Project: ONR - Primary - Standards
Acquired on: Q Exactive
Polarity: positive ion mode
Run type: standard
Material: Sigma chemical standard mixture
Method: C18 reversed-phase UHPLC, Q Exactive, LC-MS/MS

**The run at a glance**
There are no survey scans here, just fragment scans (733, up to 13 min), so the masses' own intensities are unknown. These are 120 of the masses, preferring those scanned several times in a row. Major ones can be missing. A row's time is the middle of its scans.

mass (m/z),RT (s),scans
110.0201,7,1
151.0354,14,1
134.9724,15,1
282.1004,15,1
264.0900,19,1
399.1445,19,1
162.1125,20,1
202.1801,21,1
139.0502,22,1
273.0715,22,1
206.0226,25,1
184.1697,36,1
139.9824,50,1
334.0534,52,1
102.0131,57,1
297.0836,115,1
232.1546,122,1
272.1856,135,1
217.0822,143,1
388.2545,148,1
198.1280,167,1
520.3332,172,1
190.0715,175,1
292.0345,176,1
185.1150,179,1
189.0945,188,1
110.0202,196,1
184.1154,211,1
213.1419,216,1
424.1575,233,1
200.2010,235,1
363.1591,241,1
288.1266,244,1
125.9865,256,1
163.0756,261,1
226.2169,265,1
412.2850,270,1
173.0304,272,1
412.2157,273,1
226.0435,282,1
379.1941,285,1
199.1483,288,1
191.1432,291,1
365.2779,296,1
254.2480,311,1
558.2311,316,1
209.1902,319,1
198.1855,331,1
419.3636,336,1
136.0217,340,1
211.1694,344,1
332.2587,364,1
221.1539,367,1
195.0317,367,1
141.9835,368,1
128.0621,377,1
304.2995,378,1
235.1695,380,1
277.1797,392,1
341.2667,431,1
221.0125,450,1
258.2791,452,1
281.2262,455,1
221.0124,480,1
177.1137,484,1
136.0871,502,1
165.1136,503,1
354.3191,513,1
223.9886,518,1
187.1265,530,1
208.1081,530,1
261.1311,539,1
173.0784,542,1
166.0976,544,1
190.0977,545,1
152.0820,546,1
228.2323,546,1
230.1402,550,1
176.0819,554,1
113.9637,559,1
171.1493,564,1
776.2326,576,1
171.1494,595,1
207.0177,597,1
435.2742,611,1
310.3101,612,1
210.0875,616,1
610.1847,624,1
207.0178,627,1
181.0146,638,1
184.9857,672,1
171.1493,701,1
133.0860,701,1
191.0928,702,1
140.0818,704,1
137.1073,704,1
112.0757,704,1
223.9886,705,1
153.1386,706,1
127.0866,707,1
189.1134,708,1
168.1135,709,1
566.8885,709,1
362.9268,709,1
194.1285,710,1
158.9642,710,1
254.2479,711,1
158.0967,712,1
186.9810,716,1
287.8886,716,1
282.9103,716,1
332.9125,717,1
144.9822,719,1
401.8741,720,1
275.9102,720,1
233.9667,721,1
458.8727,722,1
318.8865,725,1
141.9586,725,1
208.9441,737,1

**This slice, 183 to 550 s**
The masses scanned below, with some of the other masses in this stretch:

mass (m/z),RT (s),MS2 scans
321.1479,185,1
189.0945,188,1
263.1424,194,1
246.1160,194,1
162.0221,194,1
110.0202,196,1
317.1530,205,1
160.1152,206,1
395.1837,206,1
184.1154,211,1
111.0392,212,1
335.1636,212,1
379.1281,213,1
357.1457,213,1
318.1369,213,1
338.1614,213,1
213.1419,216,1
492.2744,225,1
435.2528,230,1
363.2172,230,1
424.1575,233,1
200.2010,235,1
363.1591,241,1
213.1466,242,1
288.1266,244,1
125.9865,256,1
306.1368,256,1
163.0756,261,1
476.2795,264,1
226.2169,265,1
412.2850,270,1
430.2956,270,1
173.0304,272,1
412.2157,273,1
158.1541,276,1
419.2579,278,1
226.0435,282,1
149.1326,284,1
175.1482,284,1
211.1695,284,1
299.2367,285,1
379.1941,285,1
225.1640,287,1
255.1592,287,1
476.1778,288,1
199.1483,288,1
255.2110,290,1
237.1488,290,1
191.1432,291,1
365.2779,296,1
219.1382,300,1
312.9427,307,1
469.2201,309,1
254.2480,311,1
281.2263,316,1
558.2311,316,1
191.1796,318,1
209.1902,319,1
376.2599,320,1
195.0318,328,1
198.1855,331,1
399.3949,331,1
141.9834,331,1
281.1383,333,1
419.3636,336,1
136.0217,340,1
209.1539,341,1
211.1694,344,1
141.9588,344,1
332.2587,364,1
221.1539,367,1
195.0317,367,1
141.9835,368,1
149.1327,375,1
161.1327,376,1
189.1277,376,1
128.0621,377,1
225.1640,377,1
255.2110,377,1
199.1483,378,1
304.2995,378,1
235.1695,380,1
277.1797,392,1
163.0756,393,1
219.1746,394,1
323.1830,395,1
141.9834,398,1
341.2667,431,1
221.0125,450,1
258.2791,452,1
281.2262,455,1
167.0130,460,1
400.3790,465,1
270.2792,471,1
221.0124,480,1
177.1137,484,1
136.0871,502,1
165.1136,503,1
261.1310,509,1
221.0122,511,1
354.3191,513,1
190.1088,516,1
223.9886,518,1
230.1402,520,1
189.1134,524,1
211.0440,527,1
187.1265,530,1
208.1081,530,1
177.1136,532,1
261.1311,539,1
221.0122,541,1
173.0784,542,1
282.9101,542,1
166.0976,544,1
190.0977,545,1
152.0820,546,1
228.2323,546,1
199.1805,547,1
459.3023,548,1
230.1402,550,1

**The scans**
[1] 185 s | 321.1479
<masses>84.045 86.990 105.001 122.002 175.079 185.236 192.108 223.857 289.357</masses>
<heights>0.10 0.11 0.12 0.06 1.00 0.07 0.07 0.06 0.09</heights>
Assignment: Best ion formula, uncertain: C13H25N2O5S+.
Peak formulas, by exact mass:
  175.079 C8H15O2S+ loss of C5H10N2O3
  105.001 C3H5O2S+
  86.990 C3H3OS+
  84.045 C4H6NO+

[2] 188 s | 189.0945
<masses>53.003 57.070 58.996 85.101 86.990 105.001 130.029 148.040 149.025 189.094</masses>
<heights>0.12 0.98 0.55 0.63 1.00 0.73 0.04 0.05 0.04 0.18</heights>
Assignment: C9H17O2S+; most likely C9H16O2S as [M+H]+. No structure assigned.
Structure candidates for C9H16O2S [M+H]+, most likely first:
  ethyl 2-tert-butylsulfanylprop-2-enoate, C=C(SC(C)(C)C)C(=O)OCC: 0.05
  ethyl (Z)-3-butylsulfanylprop-2-enoate, CCCCSC=CC(=O)OCC: 0.05
  something else: 0.90
Peak formulas, by exact mass:
  189.094 precursor
  105.001 C3H5O2S+ loss of C6H12
  86.990 C3H3OS+ loss of C6H14O
  85.101 C6H13+ loss of C3H4O2S
  58.996 C2H3S+ loss of C7H14O2
  57.070 C4H9+ loss of C5H8O2S
  53.003 C3HO+

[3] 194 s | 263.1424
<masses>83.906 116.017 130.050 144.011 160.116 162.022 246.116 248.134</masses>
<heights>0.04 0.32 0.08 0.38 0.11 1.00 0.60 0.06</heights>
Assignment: Likely 2-[[(2R)-2-amino-3-hexylsulfanylpropanoyl]amino]acetic acid, CCCCCCSCC(N)C(=O)NCC(=O)O or a close isomer (C11H22N2O3S, [M+H]+).
Peak formulas, by exact mass:
  246.116 C11H20NO3S+ loss of NH3
  162.022 C5H8NO3S+ loss of C6H15N
  160.116 C8H18NS+ loss of C3H5NO3
  144.011 C5H6NO2S+
  130.050 C5H8NO3+ loss of C6H15NS
  116.017 C4H6NOS+ loss of C7H17NO2

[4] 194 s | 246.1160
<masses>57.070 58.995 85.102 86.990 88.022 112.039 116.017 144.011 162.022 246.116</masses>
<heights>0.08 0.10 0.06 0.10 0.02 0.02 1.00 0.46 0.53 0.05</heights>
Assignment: Comes out with scan 3, and together they fit one molecule, C11H22N2O3S, as [M+H]+ there and [M+H-NH3]+ here. The ion is then C11H20NO3S+.
Peak formulas, by exact mass:
  246.116 precursor
  162.022 C5H8NO3S+ loss of C6H12
  144.011 C5H6NO2S+ loss of C6H14O
  116.017 C4H6NOS+ loss of C7H14O2
  86.990 C3H3OS+ loss of C8H17NO2
  85.102 C6H13+ loss of C5H7NO3S
  58.995 C2H3S+ loss of C9H17NO3
  57.070 C4H9+ loss of C7H11NO3S

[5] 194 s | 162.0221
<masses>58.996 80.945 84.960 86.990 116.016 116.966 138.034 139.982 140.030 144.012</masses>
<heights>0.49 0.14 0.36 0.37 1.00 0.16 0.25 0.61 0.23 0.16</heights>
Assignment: Ion formula C5H8NO3S+; adduct and structure open. Likely class: Carboxylic acids and derivatives.
Structure candidates for C5H7NO3S [M+H]+, most likely first:
  2-(2-sulfanylidenepropanoylamino)acetic acid, CC(=S)C(=O)NCC(=O)O (in silico): 0.14
  2-(thiirane-2-carbonylamino)acetic acid, O=C(O)CNC(=O)C1CS1: 0.08
  something else: 0.78
Peak formulas, by exact mass:
  144.012 C5H6NO2S+ loss of H2O
  116.016 C4H6NOS+ loss of CH2O2
  86.990 C3H3OS+ loss of C2H5NO2
  58.996 C2H3S+ loss of C3H5NO3

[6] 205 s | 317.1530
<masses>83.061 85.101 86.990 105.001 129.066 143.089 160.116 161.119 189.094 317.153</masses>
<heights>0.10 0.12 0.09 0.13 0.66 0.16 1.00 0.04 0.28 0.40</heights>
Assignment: Best formula C14H24N2O4S as [M+H]+; not identified further.
Peak formulas, by exact mass:
  317.153 precursor
  189.094 C9H17O2S+ loss of C5H8N2O2
  160.116 C8H18NS+ loss of C6H7NO4
  143.089 C8H15S+ loss of C6H10N2O4
  129.066 C5H9N2O2+ loss of C9H16O2S
  105.001 C3H5O2S+
  86.990 C3H3OS+
  85.101 C6H13+
  83.061 C4H7N2+

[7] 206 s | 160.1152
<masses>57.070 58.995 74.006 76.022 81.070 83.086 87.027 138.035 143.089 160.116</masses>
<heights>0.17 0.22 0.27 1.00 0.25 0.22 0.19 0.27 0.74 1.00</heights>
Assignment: Ion formula C8H18NS+; adduct and structure open.
Peak formulas, by exact mass:
  160.116 precursor
  143.089 C8H15S+ loss of NH3
  87.027 C4H7S+ loss of C4H11N
  83.086 C6H11+ loss of C2H7NS
  81.070 C6H9+
  76.022 C2H6NS+ loss of C6H12
  74.006 C2H4NS+ loss of C6H14
  58.995 C2H3S+ loss of C6H15N
  57.070 C4H9+ loss of C4H9NS

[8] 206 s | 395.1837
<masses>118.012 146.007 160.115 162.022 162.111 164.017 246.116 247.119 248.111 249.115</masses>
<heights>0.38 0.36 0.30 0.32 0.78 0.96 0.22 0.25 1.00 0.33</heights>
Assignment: No formula scored well. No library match.

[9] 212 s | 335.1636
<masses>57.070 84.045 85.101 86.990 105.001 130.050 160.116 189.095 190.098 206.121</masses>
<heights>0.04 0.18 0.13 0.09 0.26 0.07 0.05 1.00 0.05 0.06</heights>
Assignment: C14H27N2O5S+; most likely C14H26N2O5S as [M+H]+. No structure assigned.
Structure candidates for C14H26N2O5S [M+H]+, most likely first:
  CCCCCCSCC(NC(=O)CCC(N)C(=O)O)C(=O)O (in silico): 0.20
  something else: 0.80
Peak formulas, by exact mass:
  206.121 C9H20NO2S+ loss of C5H7NO3
  189.095 C9H17O2S+ loss of C5H10N2O3
  160.116 C8H18NS+ loss of C6H9NO5
  130.050 C5H8NO3+
  105.001 C3H5O2S+
  86.990 C3H3OS+
  85.101 C6H13+
  84.045 C4H6NO+

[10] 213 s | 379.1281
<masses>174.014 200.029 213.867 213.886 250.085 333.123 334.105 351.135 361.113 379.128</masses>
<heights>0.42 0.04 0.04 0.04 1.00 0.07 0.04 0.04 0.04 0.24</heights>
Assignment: Comes out with scan 9, and the two masses fit one molecule, C14H26N2O5S, as [M+H]+ there and [M+2Na-H]+ here. Without that clue: Losses from the precursor: C5H7NO3 to 250.085. Candidate ion formulas, none certain: C13H23N4O7S+ 0.26. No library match.

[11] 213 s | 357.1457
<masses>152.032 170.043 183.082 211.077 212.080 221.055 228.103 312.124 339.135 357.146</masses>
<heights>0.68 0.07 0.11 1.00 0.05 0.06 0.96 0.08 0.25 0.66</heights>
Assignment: Elutes with scan 9, and the two masses fit one molecule, C14H26N2O5S, as [M+H]+ there and [M+Na]+ here. The ion is then C14H26N2NaO5S+.
Peak formulas, by exact mass:
  357.146 precursor
  339.135 C14H24N2NaO4S+ loss of H2O
  312.124 C13H23NNaO4S+ loss of CH3NO
  228.103 C9H19NNaO2S+ loss of C5H7NO3
  211.077 C9H16NaO2S+ loss of C5H10N2O3
  183.082 C8H16NaOS+ loss of C6H10N2O4
  170.043 C5H9NNaO4+ loss of C9H17NOS
  152.032 C5H7NNaO3+

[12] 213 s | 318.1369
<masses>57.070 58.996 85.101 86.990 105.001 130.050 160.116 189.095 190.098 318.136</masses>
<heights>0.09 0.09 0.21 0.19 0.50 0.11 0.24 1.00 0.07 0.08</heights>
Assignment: Ion formula C14H24NO5S+; adduct and structure open. Another ion of the same compound would help confirm this.
Peak formulas, by exact mass:
  318.136 precursor
  189.095 C9H17O2S+ loss of C5H7NO3
  160.116 C8H18NS+ loss of C6H6O5
  130.050 C5H8NO3+ loss of C9H16O2S
  105.001 C3H5O2S+
  86.990 C3H3OS+
  85.101 C6H13+
  58.996 C2H3S+
  57.070 C4H9+

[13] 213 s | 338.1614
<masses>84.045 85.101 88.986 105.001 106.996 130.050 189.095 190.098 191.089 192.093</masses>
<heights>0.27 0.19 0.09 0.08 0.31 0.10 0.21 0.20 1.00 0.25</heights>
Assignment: No formula scored well. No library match.

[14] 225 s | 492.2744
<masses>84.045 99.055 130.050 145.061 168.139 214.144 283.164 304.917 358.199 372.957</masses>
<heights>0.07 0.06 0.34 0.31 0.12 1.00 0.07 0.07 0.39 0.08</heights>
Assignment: Candidate ion formulas, none certain: C22H42N3O7S+ 0.24. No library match.

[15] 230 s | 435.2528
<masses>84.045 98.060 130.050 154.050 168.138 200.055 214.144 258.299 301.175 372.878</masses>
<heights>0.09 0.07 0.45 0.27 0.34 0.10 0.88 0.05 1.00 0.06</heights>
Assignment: Candidate ion formulas, none certain: C20H39N2O6S+ 0.52. If right, neutral C20H38N2O6S, [M+H]+. Assuming C20H39N2O6S+: assigned ions: 301.175 C14H25N2O5+, 214.144 C11H20NO3+, 200.055 C8H10NO5+, 168.138 C10H18NO+, 154.050 C7H8NO3+, 130.050 C5H8NO3+, 98.060 C5H8NO+, 84.045 C4H6NO+. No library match.

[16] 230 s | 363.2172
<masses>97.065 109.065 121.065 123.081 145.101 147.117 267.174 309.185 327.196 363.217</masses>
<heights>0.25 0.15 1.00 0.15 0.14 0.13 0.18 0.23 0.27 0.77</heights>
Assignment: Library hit: Hydrocortisone; C21H30O5; [M+H]+; CC12CCC(=O)C=C1CCC1C2C(O)CC2(C)C1CCC2(O)C(=O)CO.
Peak formulas, by exact mass:
  363.217 precursor
  327.196 C21H27O3+ loss of 2 H2O
  309.185 C21H25O2+ loss of 3 H2O
  267.174 C19H23O+
  147.117 C11H15+
  145.101 C11H13+
  123.081 C8H11O+
  121.065 C8H9O+
  109.065 C7H9O+
  97.065 C6H9O+

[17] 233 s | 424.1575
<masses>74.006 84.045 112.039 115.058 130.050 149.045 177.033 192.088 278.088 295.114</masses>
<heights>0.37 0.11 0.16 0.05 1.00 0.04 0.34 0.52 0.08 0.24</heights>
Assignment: Losses from the precursor: C5H7NO3 to 295.114. Candidate ion formulas, none certain: C16H30N3O6S2+ 0.50. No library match.

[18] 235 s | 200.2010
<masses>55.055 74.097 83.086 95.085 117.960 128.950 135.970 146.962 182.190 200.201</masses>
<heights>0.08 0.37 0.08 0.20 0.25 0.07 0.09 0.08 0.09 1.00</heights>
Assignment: Ion formula C12H26NO+; adduct and structure open.
Peak formulas, by exact mass:
  200.201 precursor
  182.190 C12H24N+ loss of H2O
  95.085 C7H11+
  83.086 C6H11+ loss of C6H15NO
  74.097 C4H12N+ loss of C8H14O
  55.055 C4H7+ loss of C8H19NO

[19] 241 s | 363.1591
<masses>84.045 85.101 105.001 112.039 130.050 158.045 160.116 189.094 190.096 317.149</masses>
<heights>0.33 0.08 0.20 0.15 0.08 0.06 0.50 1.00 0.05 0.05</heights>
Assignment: Candidate ion formulas, none certain: C15H27N2O6S+ 0.65. If right, neutral C15H26N2O6S, [M+H]+. Assuming C15H27N2O6S+: fragment formulas: 189.094 C9H17O2S+, 160.116 C8H18NS+, 158.045 C6H8NO4+, 130.050 C5H8NO3+, 112.039 C5H6NO2+, 105.001 C3H5O2S+, 85.101 C6H13+, 84.045 C4H6NO+. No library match.

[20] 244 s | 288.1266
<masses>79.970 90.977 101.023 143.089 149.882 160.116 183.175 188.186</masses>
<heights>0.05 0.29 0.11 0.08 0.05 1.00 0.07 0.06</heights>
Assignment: Candidate ion formulas, none certain: C13H22NO4S+ 0.16. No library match.

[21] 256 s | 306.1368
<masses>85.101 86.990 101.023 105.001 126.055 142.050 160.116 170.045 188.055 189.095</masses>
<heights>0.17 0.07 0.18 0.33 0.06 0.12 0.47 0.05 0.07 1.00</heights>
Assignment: Candidate ion formulas, none certain: C13H24NO5S+ 0.81. If right, neutral C13H23NO5S, [M+H]+. Assuming C13H24NO5S+: assigned ions: 189.095 C9H17O2S+, 188.055 C7H10NO5+, 170.045 C7H8NO4+, 160.116 C8H18NS+, 142.050 C6H8NO3+, 126.055 C6H8NO2+, 105.001 C3H5O2S+, 101.023 C4H5O3+, 86.990 C3H3OS+, 85.101 C6H13+. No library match.

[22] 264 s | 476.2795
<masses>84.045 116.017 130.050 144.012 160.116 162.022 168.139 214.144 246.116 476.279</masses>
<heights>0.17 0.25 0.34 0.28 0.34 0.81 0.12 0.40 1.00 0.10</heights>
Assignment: C22H42N3O6S+; most likely C22H41N3O6S as [M+H]+. No structure assigned. Likely class: Carboxylic acids and derivatives.
Structure candidates for C22H41N3O6S [M+H]+, most likely first:
  CCCCCCNC(CCC(=O)NC(CSCCCCCC)C(=O)NCC(=O)O)C(=O)O (in silico): 0.13
  CCCCCCCCCCCCSCC(NC(=O)CCC(N)C(=O)O)C(=O)NCC(=O)O: 0.03
  something else: 0.84
Peak formulas, by exact mass:
  476.279 precursor
  246.116 C11H20NO3S+
  214.144 C11H20NO3+
  168.139 C10H18NO+
  162.022 C5H8NO3S+
  160.116 C8H18NS+
  144.012 C5H6NO2S+
  130.050 C5H8NO3+
  116.017 C4H6NOS+
  84.045 C4H6NO+

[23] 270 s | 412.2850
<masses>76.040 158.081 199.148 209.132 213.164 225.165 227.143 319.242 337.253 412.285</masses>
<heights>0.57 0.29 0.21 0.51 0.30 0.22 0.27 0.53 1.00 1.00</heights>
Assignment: Ion formula C26H38NO3+; adduct and structure open. Likely class: Steroids and steroid derivatives.
Peak formulas, by exact mass:
  412.285 precursor
  337.253 C24H33O+ loss of C2H5NO2
  319.242 C24H31+ loss of C2H7NO3
  227.143 C16H19O+ loss of C10H19NO2
  225.165 C17H21+ loss of C9H17NO3
  213.164 C16H21+ loss of C10H17NO3
  209.132 C16H17+
  199.148 C15H19+
  158.081 C7H12NO3+
  76.040 C2H6NO2+

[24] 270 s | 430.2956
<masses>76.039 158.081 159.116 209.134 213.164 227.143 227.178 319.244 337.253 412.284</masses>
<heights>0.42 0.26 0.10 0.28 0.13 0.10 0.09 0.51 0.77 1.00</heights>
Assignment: Ion formula C26H40NO4+; adduct and structure open.
Peak formulas, by exact mass:
  412.284 C26H38NO3+ loss of H2O
  337.253 C24H33O+ loss of C2H7NO3
  319.244 C24H31+
  227.143 C16H19O+
  213.164 C16H21+
  159.116 C12H15+
  158.081 C7H12NO3+
  76.039 C2H6NO2+

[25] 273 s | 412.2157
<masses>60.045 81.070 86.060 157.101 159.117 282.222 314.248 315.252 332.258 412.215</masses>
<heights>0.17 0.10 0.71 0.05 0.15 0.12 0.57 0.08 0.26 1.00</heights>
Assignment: Losses from the precursor: SO3 to 332.258. Candidate ion formulas, none certain: C21H34NO5S+ 0.79. If right, neutral C21H33NO5S, [M+H]+. Assuming C21H34NO5S+: assigned ions: 332.258 C21H34NO2+, 314.248 C21H32NO+, 282.222 C20H28N+, 159.117 C12H15+, 157.101 C12H13+, 86.060 C4H8NO+, 81.070 C6H9+, 60.045 C2H6NO+. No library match.

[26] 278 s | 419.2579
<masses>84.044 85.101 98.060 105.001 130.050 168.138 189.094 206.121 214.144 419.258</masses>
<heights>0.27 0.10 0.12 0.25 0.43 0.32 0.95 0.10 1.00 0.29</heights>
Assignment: Candidate ion formulas, none certain: C20H39N2O5S+ 0.41. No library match. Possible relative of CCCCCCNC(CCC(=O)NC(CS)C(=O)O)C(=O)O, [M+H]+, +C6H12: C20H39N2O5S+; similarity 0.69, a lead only.

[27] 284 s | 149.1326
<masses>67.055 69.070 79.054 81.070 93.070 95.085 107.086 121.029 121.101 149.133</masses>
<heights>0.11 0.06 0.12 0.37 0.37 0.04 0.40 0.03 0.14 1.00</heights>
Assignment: Ion formula C11H17+; adduct and structure open.
Peak formulas, by exact mass:
  149.133 precursor
  121.101 C9H13+ loss of C2H4
  107.086 C8H11+ loss of C3H6
  95.085 C7H11+ loss of C4H6
  93.070 C7H9+ loss of C4H8
  81.070 C6H9+ loss of C5H8
  79.054 C6H7+ loss of C5H10
  69.070 C5H9+ loss of C6H8
  67.055 C5H7+ loss of C6H10

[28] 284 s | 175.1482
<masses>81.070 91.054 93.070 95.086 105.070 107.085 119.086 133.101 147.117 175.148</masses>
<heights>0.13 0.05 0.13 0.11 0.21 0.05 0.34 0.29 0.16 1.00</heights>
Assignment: Ion formula C13H19+; adduct and structure open.
Peak formulas, by exact mass:
  175.148 precursor
  147.117 C11H15+ loss of C2H4
  133.101 C10H13+ loss of C3H6
  119.086 C9H11+ loss of C4H8
  107.085 C8H11+ loss of C5H8
  105.070 C8H9+ loss of C5H10
  95.086 C7H11+ loss of C6H8
  93.070 C7H9+ loss of C6H10
  91.054 C7H7+ loss of C6H12
  81.070 C6H9+ loss of C7H10

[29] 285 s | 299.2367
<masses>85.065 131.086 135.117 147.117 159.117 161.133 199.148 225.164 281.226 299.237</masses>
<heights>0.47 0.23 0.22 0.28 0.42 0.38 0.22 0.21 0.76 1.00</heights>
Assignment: [M+H-H2O]+ of pregnenolone (C21H32O2); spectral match. CC(=O)C1CCC2C3CC=C4CC(O)CCC4(C)C3CCC12C.
Peak formulas, by exact mass:
  299.237 precursor
  281.226 C21H29+ loss of H2O
  225.164 C17H21+ loss of C4H10O
  199.148 C15H19+ loss of C6H12O
  161.133 C12H17+ loss of C9H14O
  159.117 C12H15+ loss of C9H16O
  147.117 C11H15+ loss of C10H16O
  135.117 C10H15+ loss of C11H16O
  131.086 C10H11+ loss of C11H20O
  85.065 C5H9O+

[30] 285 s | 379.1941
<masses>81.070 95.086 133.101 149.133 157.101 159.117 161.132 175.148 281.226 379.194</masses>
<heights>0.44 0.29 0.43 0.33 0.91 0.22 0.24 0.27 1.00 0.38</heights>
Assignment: Tentatively pregnenolone sulfate, CC(=O)C1CCC2C3CC=C4CC(OS(=O)(=O)O)CCC4(C)C3CCC12C or a related isomer (C21H32O5S, [M+H-H2O]+).
Structure candidates for C21H32O5S [M+H-H2O]+, most likely first:
  pregnenolone sulfate, CC(=O)C1CCC2C3CC=C4CC(OS(=O)(=O)O)CCC4(C)C3CCC12C: 0.43
  something else: 0.57
Peak formulas, by exact mass:
  379.194 precursor
  281.226 C21H29+ loss of H2O4S
  175.148 C13H19+
  161.132 C12H17+
  159.117 C12H15+
  157.101 C12H13+
  149.133 C11H17+
  133.101 C10H13+
  95.086 C7H11+
  81.070 C6H9+

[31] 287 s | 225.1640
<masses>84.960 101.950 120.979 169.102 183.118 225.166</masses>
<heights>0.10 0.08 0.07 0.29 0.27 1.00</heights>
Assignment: Losses from the precursor: C3H6 to 183.118, C4H8 to 169.102. No formula scored well. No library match.

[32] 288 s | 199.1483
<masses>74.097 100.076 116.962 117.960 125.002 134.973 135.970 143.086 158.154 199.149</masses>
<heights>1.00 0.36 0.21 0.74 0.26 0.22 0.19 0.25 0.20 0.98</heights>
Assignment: Best ion formula, uncertain: C15H19+. This spectrum alone may not be enough to confirm it. Much of the strong signal is not assigned to this ion.

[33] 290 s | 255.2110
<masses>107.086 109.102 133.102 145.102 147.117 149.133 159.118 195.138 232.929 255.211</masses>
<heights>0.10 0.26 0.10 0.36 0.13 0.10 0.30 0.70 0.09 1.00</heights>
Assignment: Best ion formula, uncertain: C19H27+. This spectrum alone may not be enough to confirm it.
Peak formulas, by exact mass:
  255.211 precursor
  159.118 C12H15+ loss of C7H12
  149.133 C11H17+ loss of C8H10
  147.117 C11H15+ loss of C8H12
  145.102 C11H13+ loss of C8H14
  133.102 C10H13+ loss of C9H14
  109.102 C8H13+ loss of C11H14
  107.086 C8H11+ loss of C11H16

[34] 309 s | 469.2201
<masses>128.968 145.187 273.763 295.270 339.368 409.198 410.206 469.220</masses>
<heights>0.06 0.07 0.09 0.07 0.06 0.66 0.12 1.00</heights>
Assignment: C25H34NaO7+; most likely C25H34O7 as [M+Na]+. No structure assigned.
Structure candidates for C25H34O7 [M+Na]+, most likely first:
  Acetylstrophanthidin, CC(=O)OC1CCC2(C=O)C3CCC4(C)C(C5=CC(=O)OC5)CCC4(O)C3CCC2(O)C1: 0.42
  CC(=O)OC1CCC2(C=O)C3CCC4(C)CC(C5=CC(=O)OC5)CC4(O)C3CCC2(O)C1: 0.07
  something else: 0.51
Peak formulas, by exact mass:
  469.220 precursor
  410.206 C23H31NaO5+•
  409.198 C23H30NaO5+ loss of C2H4O2

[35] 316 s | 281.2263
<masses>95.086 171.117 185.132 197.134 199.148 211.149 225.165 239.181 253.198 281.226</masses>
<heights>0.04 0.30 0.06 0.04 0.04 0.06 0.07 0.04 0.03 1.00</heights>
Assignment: Losses from the precursor: C4H8 to 225.165. Candidate ion formulas, none certain: C21H29+ 0.71. Assuming C21H29+: assigned ions: 225.165 C17H21+, 211.149 C16H19+, 199.148 C15H19+, 197.134 C15H17+, 185.132 C14H17+, 171.117 C13H15+, 95.086 C7H11+. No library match.

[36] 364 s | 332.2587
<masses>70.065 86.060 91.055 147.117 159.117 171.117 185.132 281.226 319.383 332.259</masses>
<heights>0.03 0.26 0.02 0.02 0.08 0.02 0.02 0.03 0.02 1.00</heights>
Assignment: Ion formula C21H34NO2+; adduct and structure open.
Structure candidates for C21H33NO2 [M+H]+, most likely first:
  CC1CC2N(C)C(=O)CCC2(C)C2CCC3(C)C(=O)CC(C)C3C12: 0.16
  CC(=O)C1CCC2C3CCC4N(C)C(=O)CCC4(C)C3CCC12C: 0.16
  COC1CCC2(C)C(=CCC3C2CCC2(C)C3CCC(=O)N2C)C1: 0.08
  something else: 0.60
Peak formulas, by exact mass:
  332.259 precursor
  171.117 C13H15+ loss of C8H19NO2
  159.117 C12H15+ loss of C9H19NO2
  147.117 C11H15+ loss of C10H19NO2
  91.055 C7H7+
  86.060 C4H8NO+
  70.065 C4H8N+

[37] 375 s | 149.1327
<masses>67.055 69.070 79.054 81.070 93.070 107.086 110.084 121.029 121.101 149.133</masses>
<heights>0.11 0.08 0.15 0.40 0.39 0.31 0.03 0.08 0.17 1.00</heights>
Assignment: Ion formula C11H17+; adduct and structure open.
Peak formulas, by exact mass:
  149.133 precursor
  121.101 C9H13+ loss of C2H4
  107.086 C8H11+ loss of C3H6
  93.070 C7H9+ loss of C4H8
  81.070 C6H9+ loss of C5H8
  79.054 C6H7+ loss of C5H10
  69.070 C5H9+ loss of C6H8
  67.055 C5H7+ loss of C6H10

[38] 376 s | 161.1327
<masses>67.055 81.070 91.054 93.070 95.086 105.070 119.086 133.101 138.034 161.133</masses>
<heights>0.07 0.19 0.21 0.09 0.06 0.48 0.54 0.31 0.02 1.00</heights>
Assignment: Ion formula C12H17+; adduct and structure open. Possibly formed in the source.
Peak formulas, by exact mass:
  161.133 precursor
  133.101 C10H13+ loss of C2H4
  119.086 C9H11+ loss of C3H6
  105.070 C8H9+ loss of C4H8
  95.086 C7H11+ loss of C5H6
  93.070 C7H9+ loss of C5H8
  91.054 C7H7+ loss of C5H10
  81.070 C6H9+ loss of C6H8
  67.055 C5H7+ loss of C7H10

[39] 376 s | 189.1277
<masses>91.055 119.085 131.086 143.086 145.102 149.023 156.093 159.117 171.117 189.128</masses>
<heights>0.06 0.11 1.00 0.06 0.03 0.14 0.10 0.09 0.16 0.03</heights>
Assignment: Ion formula C13H17O+; adduct and structure open.
Peak formulas, by exact mass:
  189.128 precursor
  171.117 C13H15+ loss of H2O
  159.117 C12H15+ loss of CH2O
  156.093 C12H12+•
  143.086 C11H11+ loss of C2H6O
  131.086 C10H11+ loss of C3H6O
  119.085 C9H11+ loss of C4H6O
  91.055 C7H7+ loss of C6H10O

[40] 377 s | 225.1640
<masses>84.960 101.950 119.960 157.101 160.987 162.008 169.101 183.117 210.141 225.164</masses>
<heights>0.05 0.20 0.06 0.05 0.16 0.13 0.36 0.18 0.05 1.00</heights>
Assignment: Best ion formula, uncertain: C17H21+.
Peak formulas, by exact mass:
  225.164 precursor
  210.141 C16H18+•
  183.117 C14H15+ loss of C3H6
  169.101 C13H13+ loss of C4H8
  157.101 C12H13+ loss of C5H8

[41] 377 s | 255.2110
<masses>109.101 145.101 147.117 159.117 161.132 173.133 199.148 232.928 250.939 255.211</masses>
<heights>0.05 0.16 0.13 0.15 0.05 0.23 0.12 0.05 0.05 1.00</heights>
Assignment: Tentatively androst-5-en-3beta,17beta-diol, CC12CCC(O)CC1=CCC1C2CCC2(C)C(O)CCC12 or a related isomer (C19H30O2, [M+H-2H2O]+).
Structure candidates for C19H30O2 [M+H-2H2O]+, most likely first:
  androst-5-en-3beta,17beta-diol, CC12CCC(O)CC1=CCC1C2CCC2(C)C(O)CCC12: 0.38
  CC12C=CCC1C1C(O)CC3CC(O)CCC3(C)C1CC2: 0.13
  Cetadiol, CC12CCC3C(CC=C4CC(O)CCC43C)C1CC(O)C2: 0.05
  something else: 0.44
Peak formulas, by exact mass:
  255.211 precursor
  199.148 C15H19+ loss of C4H8
  173.133 C13H17+ loss of C6H10
  161.132 C12H17+ loss of C7H10
  159.117 C12H15+ loss of C7H12
  147.117 C11H15+ loss of C8H12
  145.101 C11H13+ loss of C8H14
  109.101 C8H13+ loss of C11H14

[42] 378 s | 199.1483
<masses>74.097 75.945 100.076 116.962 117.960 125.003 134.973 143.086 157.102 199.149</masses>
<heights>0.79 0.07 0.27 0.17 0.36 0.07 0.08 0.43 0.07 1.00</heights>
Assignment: Ion formula C15H19+; adduct and structure open. Possibly formed in the source.

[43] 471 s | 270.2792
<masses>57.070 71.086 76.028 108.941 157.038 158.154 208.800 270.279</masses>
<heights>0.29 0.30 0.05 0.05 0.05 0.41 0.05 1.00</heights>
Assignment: C17H36NO+; most likely C17H35NO as [M+H]+. No structure assigned.
Structure candidates for C17H35NO [M+H]+, most likely first:
  N,N-bis(2-ethylhexyl)formamide, CCCCC(CC)CN(C=O)CC(CC)CCCC: 0.28
  N,N-dioctylformamide, CCCCCCCCN(C=O)CCCCCCCC: 0.06
  N-octylnonanamide, CCCCCCCCNC(=O)CCCCCCCC: 0.04
  something else: 0.62
Peak formulas, by exact mass:
  270.279 precursor
  158.154 C9H20NO+ loss of C8H16
  71.086 C5H11+ loss of C12H25NO
  57.070 C4H9+

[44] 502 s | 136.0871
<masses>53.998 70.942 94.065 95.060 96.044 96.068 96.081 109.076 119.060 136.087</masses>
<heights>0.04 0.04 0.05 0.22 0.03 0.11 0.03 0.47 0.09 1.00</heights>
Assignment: Ion formula C7H10N3+; adduct and structure open.
Peak formulas, by exact mass:
  136.087 precursor
  119.060 C7H7N2+ loss of NH3
  109.076 C6H9N2+ loss of HCN
  96.081 C6H10N+ loss of CN2
  95.060 C5H7N2+ loss of C2H3N
  94.065 C6H8N+ loss of CH2N2

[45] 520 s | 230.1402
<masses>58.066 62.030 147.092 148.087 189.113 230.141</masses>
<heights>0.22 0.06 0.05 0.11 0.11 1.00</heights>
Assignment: Ion formula C12H16N5+; adduct and structure open.
Peak formulas, by exact mass:
  230.141 precursor
  189.113 C10H13N4+ loss of C2H3N
  148.087 C8H10N3+ loss of C4H6N2
  147.092 C9H11N2+ loss of C3H5N3
  58.066 C3H8N+ loss of C9H8N4

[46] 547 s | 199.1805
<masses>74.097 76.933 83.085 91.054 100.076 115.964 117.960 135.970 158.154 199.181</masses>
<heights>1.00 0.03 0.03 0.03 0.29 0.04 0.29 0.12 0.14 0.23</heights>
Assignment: C11H23N2O+; most likely C11H22N2O as [M+H]+. No structure assigned.
Structure candidates for C11H22N2O [M+H]+, most likely first:
  3-cyclohexyl-1,1-diethylurea, CCN(CC)C(=O)NC1CCCCC1: 0.35
  something else: 0.65
Peak formulas, by exact mass:
  199.181 precursor
  158.154 C9H20NO+ loss of C2H3N
  100.076 C5H10NO+ loss of C6H13N
  74.097 C4H12N+ loss of C7H11NO

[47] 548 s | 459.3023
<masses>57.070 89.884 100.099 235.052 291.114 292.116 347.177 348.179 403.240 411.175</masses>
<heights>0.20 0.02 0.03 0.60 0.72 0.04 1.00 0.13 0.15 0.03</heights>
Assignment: C28H44O3P+; most likely C28H43O3P as [M+H]+. No structure assigned.
Structure candidates for C28H43O3P [M+H]+, most likely first:
  bis(2,4-ditert-butylphenyl) hydrogen phosphite, CC(C)(C)c1ccc(OP(O)Oc2ccc(C(C)(C)C)cc2C(C)(C)C)c(C(C)(C)C)c1: 0.49
  bis(3,5-ditert-butylphenyl) hydrogen phosphite, CC(C)(C)c1cc(OP(O)Oc2cc(C(C)(C)C)cc(C(C)(C)C)c2)cc(C(C)(C)C)c1: 0.03
  bis(3,4-ditert-butylphenyl) hydrogen phosphite, CC(C)(C)c1ccc(OP(O)Oc2ccc(C(C)(C)C)c(C(C)(C)C)c2)cc1C(C)(C)C: 0.03
  something else: 0.45
Peak formulas, by exact mass:
  403.240 C24H36O3P+ loss of C4H8
  347.177 C20H28O3P+ loss of C8H16
  291.114 C16H20O3P+ loss of C12H24
  235.052 C12H12O3P+
  57.070 C4H9+

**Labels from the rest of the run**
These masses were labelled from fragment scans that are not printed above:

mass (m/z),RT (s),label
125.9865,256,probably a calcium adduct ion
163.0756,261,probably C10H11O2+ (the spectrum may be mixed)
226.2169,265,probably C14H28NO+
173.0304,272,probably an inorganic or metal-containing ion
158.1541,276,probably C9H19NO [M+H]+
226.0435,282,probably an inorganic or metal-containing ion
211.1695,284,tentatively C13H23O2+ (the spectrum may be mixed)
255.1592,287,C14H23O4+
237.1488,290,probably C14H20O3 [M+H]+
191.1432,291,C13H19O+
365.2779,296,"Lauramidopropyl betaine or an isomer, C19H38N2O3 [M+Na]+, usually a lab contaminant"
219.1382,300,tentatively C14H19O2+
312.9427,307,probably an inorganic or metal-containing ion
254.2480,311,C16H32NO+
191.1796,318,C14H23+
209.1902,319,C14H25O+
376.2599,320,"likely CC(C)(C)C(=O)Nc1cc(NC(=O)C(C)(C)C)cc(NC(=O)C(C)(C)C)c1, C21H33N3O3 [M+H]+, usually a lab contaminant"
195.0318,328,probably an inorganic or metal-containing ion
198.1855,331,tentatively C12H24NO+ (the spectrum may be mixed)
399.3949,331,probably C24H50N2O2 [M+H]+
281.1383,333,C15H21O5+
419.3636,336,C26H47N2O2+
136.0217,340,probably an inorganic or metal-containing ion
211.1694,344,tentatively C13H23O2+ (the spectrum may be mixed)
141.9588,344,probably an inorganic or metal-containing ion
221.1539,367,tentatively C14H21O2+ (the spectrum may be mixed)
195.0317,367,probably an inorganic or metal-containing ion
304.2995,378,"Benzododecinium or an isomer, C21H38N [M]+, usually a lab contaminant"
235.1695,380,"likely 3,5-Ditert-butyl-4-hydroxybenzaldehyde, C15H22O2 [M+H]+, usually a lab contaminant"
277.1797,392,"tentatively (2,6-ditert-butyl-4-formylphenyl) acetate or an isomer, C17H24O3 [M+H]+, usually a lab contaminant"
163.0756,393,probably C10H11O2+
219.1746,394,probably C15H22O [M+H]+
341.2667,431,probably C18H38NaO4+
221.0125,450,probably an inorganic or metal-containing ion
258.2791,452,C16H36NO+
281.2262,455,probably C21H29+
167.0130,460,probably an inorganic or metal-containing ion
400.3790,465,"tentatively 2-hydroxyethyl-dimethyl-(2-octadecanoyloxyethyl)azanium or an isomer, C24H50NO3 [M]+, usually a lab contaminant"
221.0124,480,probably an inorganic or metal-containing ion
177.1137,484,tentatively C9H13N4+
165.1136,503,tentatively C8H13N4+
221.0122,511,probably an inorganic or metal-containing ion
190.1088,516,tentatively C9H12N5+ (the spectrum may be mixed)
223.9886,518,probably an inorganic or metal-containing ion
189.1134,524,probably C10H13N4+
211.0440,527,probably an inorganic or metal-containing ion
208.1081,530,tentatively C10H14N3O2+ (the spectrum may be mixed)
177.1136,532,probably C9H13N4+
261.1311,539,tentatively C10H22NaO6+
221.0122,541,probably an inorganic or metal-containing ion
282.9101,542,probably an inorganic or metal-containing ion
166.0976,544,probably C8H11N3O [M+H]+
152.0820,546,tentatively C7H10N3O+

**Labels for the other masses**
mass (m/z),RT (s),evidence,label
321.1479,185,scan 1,tentatively C13H25N2O5S+
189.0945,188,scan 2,probably C9H16O2S [M+H]+
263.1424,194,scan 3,"likely 2-[[(2R)-2-amino-3-hexylsulfanylpropanoyl]amino]acetic acid or an isomer, C11H22N2O3S [M+H]+"
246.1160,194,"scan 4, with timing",probably [M+H-NH3]+ of the molecule that gives 263.1424 (C11H22N2O3S)
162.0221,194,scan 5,C5H8NO3S+
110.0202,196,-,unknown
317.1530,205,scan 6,probably C14H24N2O4S [M+H]+
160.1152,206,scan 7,C8H18NS+
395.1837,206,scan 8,unknown
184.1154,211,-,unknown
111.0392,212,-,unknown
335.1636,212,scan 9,probably C14H26N2O5S [M+H]+
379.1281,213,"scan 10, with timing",probably [M+2Na-H]+ of the molecule that gives 335.1636 (C14H26N2O5S)
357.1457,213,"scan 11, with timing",probably [M+Na]+ of the molecule that gives 335.1636 (C14H26N2O5S)
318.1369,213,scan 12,probably C14H24NO5S+
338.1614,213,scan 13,unknown
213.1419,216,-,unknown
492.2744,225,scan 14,unknown
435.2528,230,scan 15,unknown
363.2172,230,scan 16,"putatively Hydrocortisone, C21H30O5 [M+H]+"
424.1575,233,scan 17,unknown
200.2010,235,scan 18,C12H26NO+
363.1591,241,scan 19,unknown
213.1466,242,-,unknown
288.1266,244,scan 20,unknown
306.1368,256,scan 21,unknown
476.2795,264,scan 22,probably C22H41N3O6S [M+H]+
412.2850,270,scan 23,C26H38NO3+
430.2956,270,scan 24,C26H40NO4+
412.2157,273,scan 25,unknown
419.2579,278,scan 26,unknown
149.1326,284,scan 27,C11H17+
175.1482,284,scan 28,C13H19+
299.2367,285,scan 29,"putatively pregnenolone, C21H32O2 [M+H-H2O]+"
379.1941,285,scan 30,"tentatively pregnenolone sulfate or an isomer, C21H32O5S [M+H-H2O]+"
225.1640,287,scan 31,unknown
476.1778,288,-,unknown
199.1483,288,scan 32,tentatively C15H19+ (the spectrum may be mixed)
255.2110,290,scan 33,tentatively C19H27+
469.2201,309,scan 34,probably C25H34O7 [M+Na]+
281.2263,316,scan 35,unknown
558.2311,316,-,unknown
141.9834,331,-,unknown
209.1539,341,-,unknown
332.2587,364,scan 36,C21H34NO2+
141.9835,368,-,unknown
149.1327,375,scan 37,C11H17+
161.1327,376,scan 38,C12H17+
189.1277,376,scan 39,C13H17O+
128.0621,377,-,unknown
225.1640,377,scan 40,tentatively C17H21+
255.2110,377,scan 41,"tentatively androst-5-en-3beta,17beta-diol or an isomer, C19H30O2 [M+H-2H2O]+"
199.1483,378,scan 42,probably C15H19+
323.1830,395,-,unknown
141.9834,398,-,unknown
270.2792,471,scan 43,probably C17H35NO [M+H]+
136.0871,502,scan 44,C7H10N3+
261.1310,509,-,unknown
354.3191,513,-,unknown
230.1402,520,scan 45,C12H16N5+
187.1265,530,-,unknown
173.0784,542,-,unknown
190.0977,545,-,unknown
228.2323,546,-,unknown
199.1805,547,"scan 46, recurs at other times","probably C11H22N2O [M+H]+ (perhaps background, or a peak's tail)"
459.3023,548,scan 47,probably C28H43O3P [M+H]+
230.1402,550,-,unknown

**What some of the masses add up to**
- At 194 s, 2 masses probably come from one molecule, likely 2-[[(2R)-2-amino-3-hexylsulfanylpropanoyl]amino]acetic acid or an isomer (C11H22N2O3S): 263.1424 [M+H]+ and 246.1160 [M+H-NH3]+.
- At 212 s, 3 masses probably come from one molecule, C14H26N2O5S: 335.1636 [M+H]+, 357.1457 [M+Na]+ and 379.1281 [M+2Na-H]+.